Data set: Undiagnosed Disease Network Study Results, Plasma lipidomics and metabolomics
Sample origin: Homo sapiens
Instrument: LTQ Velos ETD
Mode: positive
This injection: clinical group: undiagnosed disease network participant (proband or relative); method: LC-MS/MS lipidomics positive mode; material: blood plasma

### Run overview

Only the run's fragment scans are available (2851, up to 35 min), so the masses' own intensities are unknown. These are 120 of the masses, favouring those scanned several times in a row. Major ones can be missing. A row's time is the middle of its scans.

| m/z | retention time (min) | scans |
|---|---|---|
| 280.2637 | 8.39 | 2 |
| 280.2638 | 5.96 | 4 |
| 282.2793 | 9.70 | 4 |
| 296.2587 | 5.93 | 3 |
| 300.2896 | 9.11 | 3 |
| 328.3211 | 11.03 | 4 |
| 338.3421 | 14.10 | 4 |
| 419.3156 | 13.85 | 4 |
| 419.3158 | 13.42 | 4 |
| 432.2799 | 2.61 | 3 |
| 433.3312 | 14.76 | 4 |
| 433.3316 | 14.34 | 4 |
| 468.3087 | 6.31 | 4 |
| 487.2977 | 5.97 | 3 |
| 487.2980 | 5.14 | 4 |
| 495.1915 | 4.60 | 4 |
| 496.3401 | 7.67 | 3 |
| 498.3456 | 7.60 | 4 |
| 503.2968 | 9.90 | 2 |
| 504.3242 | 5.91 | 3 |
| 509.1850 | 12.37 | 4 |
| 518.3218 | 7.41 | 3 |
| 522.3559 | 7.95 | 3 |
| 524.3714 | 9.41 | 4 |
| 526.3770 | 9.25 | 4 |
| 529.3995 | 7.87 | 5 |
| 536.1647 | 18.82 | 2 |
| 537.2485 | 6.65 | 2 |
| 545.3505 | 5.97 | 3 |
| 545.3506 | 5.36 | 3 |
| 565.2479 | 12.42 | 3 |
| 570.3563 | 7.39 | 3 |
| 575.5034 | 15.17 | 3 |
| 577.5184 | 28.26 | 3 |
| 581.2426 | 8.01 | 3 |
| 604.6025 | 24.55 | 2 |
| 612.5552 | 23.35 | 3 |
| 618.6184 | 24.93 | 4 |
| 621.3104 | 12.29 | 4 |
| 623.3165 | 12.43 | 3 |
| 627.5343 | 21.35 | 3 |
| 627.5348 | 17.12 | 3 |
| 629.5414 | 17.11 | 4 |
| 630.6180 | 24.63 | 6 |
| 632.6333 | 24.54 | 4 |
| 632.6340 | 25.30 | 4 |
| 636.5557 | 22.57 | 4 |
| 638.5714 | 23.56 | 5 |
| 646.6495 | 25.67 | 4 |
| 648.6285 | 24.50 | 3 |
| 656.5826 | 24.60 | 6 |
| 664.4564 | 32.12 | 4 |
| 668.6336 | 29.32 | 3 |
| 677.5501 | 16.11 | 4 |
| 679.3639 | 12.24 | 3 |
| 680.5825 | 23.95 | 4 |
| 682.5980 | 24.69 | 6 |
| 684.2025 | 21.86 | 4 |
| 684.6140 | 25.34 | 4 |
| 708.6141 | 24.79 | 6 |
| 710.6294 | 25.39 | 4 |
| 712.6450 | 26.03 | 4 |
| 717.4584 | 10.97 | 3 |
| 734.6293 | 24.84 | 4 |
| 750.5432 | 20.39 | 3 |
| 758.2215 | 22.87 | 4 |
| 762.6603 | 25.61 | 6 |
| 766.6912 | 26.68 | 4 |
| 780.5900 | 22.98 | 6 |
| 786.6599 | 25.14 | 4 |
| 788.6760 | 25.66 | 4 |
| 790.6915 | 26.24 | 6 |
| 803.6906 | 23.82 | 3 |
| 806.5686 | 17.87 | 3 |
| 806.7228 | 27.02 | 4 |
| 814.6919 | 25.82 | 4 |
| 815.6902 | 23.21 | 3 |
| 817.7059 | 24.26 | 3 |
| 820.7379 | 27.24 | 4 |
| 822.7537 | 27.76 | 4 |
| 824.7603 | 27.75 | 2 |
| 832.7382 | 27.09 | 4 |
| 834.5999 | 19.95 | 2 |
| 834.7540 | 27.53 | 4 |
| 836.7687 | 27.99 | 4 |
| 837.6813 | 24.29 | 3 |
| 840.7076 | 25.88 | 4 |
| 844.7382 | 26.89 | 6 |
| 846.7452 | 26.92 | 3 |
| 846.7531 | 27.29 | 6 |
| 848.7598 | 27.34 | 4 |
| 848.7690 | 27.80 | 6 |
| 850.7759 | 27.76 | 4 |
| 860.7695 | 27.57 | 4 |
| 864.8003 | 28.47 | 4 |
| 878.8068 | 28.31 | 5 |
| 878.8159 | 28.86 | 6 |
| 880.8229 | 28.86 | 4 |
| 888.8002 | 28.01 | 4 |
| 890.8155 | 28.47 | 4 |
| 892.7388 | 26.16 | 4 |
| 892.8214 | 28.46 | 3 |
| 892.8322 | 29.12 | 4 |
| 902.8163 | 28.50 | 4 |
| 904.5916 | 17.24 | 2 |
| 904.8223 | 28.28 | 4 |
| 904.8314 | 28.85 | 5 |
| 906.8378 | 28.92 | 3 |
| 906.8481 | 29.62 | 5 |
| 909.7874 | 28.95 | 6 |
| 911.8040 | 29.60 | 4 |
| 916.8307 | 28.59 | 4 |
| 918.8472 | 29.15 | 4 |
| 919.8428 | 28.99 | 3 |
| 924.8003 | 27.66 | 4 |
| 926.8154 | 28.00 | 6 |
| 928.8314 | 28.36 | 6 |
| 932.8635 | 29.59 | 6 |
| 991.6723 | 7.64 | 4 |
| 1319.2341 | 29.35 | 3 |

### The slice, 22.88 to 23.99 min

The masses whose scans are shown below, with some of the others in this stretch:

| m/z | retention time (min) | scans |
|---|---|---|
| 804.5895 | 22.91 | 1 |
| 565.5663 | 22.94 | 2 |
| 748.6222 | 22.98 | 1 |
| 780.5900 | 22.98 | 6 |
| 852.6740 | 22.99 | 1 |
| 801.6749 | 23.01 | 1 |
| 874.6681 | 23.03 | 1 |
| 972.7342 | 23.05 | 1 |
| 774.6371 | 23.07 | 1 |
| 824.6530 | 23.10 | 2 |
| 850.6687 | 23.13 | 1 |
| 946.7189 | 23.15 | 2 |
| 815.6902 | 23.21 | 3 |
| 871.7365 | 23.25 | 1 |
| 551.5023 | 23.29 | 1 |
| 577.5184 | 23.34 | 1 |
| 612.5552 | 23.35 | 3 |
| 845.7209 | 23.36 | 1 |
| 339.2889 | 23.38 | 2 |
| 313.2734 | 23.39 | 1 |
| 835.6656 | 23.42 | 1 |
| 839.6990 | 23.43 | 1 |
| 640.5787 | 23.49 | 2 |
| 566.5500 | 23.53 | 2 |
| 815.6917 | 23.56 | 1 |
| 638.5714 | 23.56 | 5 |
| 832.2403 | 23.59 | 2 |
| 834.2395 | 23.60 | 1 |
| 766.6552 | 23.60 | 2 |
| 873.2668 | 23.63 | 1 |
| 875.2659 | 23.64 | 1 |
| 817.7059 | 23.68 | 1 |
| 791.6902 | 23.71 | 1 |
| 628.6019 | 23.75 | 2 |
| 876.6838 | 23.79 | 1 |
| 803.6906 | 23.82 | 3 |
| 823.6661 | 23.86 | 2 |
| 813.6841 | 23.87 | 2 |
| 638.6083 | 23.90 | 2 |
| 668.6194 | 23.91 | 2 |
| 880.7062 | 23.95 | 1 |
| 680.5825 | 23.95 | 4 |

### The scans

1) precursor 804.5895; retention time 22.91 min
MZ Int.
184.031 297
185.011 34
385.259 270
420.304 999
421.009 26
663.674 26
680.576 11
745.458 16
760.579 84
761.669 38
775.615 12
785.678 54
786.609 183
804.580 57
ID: Tentative composition C47H83NO7P+.

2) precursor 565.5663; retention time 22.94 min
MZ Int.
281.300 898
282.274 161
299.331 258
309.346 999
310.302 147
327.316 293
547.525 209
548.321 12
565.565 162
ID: Ion formula C36H73N2O2+; adduct and structure open. This scan alone may not settle the call. Much of the strong signal is not assigned to this ion.

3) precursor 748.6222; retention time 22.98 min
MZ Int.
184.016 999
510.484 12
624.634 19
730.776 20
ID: Likely the lipid PC O-34:0 (C42H86NO7P, [M+H]+). This scan alone may not settle the call.
Annotated peaks:
  184.016 C7H7NO3P+

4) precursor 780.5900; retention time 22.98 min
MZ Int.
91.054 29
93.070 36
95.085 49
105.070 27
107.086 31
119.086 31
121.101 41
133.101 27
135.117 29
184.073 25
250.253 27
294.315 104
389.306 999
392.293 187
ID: Ion formula C45H83NO7P+; adduct and structure open. Class: Glycerophospholipids.
Annotated peaks:
  95.085 C7H11+
  121.101 C9H13+
  294.315 C20H40N+
  389.306 C25H41O3+
  392.293 C20H43NO4P+

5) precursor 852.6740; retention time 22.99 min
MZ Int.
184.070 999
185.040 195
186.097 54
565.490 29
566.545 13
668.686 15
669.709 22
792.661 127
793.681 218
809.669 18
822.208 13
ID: Tentative composition C50H93NO7P+. The selected precursor is its M+2 isotope peak.

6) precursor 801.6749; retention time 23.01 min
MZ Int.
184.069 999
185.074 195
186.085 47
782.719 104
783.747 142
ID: Tentative composition C46H92N2O6P+. The selected precursor is its M+2 isotope peak.

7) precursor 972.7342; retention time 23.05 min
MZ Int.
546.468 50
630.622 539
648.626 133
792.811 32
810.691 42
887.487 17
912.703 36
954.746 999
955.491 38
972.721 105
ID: Ion formula C54H102NO13+; adduct and structure open. This scan alone may not settle the call. Much of the strong signal is not assigned to this ion.

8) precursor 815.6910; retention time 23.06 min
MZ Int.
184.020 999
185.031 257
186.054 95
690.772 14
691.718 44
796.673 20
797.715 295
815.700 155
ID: Tentative composition C47H94N2O6P+. The selected precursor is its M+2 isotope peak.

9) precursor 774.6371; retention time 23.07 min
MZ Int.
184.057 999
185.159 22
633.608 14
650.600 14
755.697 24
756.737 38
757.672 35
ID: Tentative composition C44H89NO7P+. This scan alone may not settle the call.

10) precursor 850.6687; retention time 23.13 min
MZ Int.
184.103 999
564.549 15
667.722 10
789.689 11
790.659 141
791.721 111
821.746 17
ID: Tentative composition C50H93NO7P+. This scan alone may not settle the call. Much of the strong signal is not assigned to this ion.

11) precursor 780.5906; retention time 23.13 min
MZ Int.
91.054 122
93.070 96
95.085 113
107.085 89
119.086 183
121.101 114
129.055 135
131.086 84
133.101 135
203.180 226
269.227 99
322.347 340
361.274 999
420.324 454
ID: Ion formula C45H83NO7P+; adduct and structure open.
Annotated peaks:
  91.054 C7H7+
  93.070 C7H9+
  95.085 C7H11+
  107.085 C8H11+
  119.086 C9H11+
  121.101 C9H13+
  129.055 C6H9O3+
  131.086 C10H11+
  133.101 C10H13+
  203.180 C15H23+
  269.227 C20H29+
  322.347 C22H44N+
  361.274 C23H37O3+

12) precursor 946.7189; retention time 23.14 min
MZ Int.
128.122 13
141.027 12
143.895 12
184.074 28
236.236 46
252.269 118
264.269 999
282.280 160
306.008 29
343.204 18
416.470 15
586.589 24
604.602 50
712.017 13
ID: Ion C52H100NO13+, likely [M+H]+ of C52H99NO13; structure open. Class: Sphingolipids.
Annotated peaks:
  252.269 C17H34N+
  264.269 C18H34N+
  282.280 C18H36NO+
  604.602 C40H78NO2+

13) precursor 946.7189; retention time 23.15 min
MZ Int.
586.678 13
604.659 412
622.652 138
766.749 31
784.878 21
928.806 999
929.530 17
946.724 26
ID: Ion formula C52H100NO13+; adduct and structure open. This scan alone may not settle the call. Much of the strong signal is not assigned to this ion.

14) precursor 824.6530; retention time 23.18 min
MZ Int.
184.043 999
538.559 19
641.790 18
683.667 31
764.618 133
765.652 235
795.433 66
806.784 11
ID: Tentative composition C48H91NO7P+.
Annotated peaks:
  765.652 C47H90O5P+ (CHNO2 lost)

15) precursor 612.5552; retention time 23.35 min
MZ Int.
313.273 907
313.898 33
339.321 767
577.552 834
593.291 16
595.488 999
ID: Tentative composition C37H74NO5+. Much of the strong signal is not assigned to this ion.

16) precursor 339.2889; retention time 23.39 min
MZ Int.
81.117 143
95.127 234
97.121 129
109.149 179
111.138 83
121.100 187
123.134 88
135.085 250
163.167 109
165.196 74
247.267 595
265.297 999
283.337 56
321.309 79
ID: Ion formula C21H39O3+; adduct and structure open. This scan alone may not settle the call.

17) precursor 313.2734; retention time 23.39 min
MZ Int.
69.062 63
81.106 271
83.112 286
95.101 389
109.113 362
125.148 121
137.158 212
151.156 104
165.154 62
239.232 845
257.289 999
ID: Ion formula C19H37O3+; adduct and structure open. This scan alone may not settle the call.

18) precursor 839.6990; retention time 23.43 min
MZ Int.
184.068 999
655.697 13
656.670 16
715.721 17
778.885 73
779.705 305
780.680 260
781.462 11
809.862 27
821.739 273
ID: Tentative composition C49H96N2O6P+. This scan alone may not settle the call.

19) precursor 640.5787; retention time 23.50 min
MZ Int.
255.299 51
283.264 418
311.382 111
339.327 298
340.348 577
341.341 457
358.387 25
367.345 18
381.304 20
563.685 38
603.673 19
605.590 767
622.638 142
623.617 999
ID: Ion formula C39H76NO5+; adduct and structure open. The selected precursor is its M+2 isotope peak.

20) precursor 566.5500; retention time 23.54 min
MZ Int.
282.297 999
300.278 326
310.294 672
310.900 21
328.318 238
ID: Ion formula C36H72NO3+; adduct and structure open. This scan alone may not settle the call. Much of the strong signal is not assigned to this ion.

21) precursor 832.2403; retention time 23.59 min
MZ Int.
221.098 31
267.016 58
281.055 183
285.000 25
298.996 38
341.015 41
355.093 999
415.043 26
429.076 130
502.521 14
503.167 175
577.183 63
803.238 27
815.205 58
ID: Likely siloxane background ion. This scan alone may not settle the call.

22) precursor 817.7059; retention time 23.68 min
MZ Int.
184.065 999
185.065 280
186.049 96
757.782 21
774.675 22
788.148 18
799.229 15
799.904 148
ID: Tentative composition C47H96N2O6P+. The selected precursor is its M+2 isotope peak.

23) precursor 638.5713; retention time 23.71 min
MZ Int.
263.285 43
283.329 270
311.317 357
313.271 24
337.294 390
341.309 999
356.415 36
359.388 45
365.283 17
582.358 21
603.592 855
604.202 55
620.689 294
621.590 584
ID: Tentative composition C39H76NO5+.

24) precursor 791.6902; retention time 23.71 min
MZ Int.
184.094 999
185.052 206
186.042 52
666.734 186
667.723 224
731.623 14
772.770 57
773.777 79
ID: Tentative composition C45H94N2O6P+. The selected precursor is its M+2 isotope peak.

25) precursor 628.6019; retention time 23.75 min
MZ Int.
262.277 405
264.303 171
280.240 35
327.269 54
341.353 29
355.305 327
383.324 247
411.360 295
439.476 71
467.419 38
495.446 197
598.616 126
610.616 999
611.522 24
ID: Ion formula C42H78NO2+; adduct and structure open. This scan alone may not settle the call. Much of the strong signal is not assigned to this ion.

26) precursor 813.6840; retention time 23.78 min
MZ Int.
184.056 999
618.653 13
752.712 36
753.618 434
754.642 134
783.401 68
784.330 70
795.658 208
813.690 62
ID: Tentative composition C47H94N2O6P+. This scan alone may not settle the call. Much of the strong signal is not assigned to this ion.

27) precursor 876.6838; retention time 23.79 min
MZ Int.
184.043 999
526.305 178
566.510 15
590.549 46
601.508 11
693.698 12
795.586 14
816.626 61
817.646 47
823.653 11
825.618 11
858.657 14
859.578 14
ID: Tentative composition C52H95NO7P+. This scan alone may not settle the call.

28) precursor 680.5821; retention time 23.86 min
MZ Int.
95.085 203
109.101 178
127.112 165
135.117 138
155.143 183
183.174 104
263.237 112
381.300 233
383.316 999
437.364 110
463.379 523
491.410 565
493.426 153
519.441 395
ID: [M+NH4]+ of TG 38:2, C41H74O6 (rule-based lipid annotation). Sum composition; the individual chains are not resolved.
Annotated peaks:
  95.085 C7H11+
  109.101 C8H13+
  127.112 C8H15O+
  135.117 C10H15+
  155.143 C10H19O+
  183.174 C12H23O+
  263.237 C18H31O+
  381.300 C23H41O4+
  383.316 C23H43O4+
  437.364 C27H49O4+
  463.379 C29H51O4+
  491.410 C31H55O4+ (C10H23NO2 lost)
  493.426 C31H57O4+ (C10H21NO2 lost)
  519.441 C33H59O4+ (C8H19NO2 lost)

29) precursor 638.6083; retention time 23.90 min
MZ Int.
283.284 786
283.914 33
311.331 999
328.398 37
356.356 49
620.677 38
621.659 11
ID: Tentative composition C40H80NO4+. This scan alone may not settle the call.
Annotated peaks:
  311.331 C21H43O+

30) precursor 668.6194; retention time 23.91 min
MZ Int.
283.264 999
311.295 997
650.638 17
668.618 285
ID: Tentative composition C41H82NO5+.
Annotated peaks:
  283.264 C18H35O2+
  311.295 C20H39O2+
  668.618 C41H82NO5+ (precursor)

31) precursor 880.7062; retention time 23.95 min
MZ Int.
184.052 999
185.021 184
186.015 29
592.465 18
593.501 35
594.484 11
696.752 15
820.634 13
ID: A weak lead: PC O-44:5, C52H96NO7P, [M+H]+. The selected precursor is its M+2 isotope peak.

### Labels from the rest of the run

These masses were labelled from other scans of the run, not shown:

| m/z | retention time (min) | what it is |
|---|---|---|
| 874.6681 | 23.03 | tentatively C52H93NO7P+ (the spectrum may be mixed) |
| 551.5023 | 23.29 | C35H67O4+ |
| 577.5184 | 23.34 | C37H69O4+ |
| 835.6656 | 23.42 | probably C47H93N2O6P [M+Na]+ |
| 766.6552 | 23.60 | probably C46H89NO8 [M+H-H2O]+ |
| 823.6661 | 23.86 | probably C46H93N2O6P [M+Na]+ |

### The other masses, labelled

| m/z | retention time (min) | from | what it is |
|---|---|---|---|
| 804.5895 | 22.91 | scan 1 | tentatively C47H83NO7P+ |
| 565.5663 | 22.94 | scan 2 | probably C36H73N2O2+ (the spectrum may be mixed) |
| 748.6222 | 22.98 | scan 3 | likely PC O-34:0, C42H86NO7P [M+H]+ |
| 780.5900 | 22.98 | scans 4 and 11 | C45H83NO7P+ |
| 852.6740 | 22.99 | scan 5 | perhaps an isotope peak of C50H93NO7P+ |
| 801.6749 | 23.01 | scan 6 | perhaps an isotope peak of C46H92N2O6P+ |
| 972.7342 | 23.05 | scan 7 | probably C54H102NO13+ (the spectrum may be mixed) |
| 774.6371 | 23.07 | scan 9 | tentatively C44H89NO7P+ |
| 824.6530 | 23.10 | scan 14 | tentatively C48H91NO7P+ |
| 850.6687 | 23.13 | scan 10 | tentatively C50H93NO7P+ (the spectrum may be mixed) |
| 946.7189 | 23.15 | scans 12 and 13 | probably C52H99NO13 [M+H]+ |
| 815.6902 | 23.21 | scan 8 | perhaps an isotope peak of C47H94N2O6P+ |
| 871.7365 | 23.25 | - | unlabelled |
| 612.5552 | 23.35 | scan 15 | tentatively C37H74NO5+ (the spectrum may be mixed) |
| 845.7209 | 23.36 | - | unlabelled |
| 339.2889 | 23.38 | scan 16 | probably C21H39O3+ |
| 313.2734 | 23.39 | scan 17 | probably C19H37O3+ |
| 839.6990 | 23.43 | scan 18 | tentatively C49H96N2O6P+ |
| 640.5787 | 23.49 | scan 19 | perhaps an isotope peak of C39H76NO5+ |
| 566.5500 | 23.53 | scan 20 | probably C36H72NO3+ (the spectrum may be mixed) |
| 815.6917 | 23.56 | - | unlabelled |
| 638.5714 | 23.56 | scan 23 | tentatively C39H76NO5+ |
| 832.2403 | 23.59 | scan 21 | probably a siloxane background ion |
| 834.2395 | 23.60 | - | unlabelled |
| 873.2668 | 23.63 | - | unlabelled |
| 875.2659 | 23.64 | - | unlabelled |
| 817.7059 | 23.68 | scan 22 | perhaps an isotope peak of C47H96N2O6P+ |
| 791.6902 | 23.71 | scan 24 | perhaps an isotope peak of C45H94N2O6P+ |
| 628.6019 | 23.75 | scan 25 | probably C42H78NO2+ (the spectrum may be mixed) |
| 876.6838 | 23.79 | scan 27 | tentatively C52H95NO7P+ |
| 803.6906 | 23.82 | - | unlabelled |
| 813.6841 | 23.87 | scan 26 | tentatively C47H94N2O6P+ (the spectrum may be mixed) |
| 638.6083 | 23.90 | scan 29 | tentatively C40H80NO4+ |
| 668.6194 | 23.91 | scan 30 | tentatively C41H82NO5+ |
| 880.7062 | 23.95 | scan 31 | perhaps an isotope peak of C52H97NO7P+ |
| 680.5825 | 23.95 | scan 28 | TG 38:2, C41H74O6 [M+NH4]+ |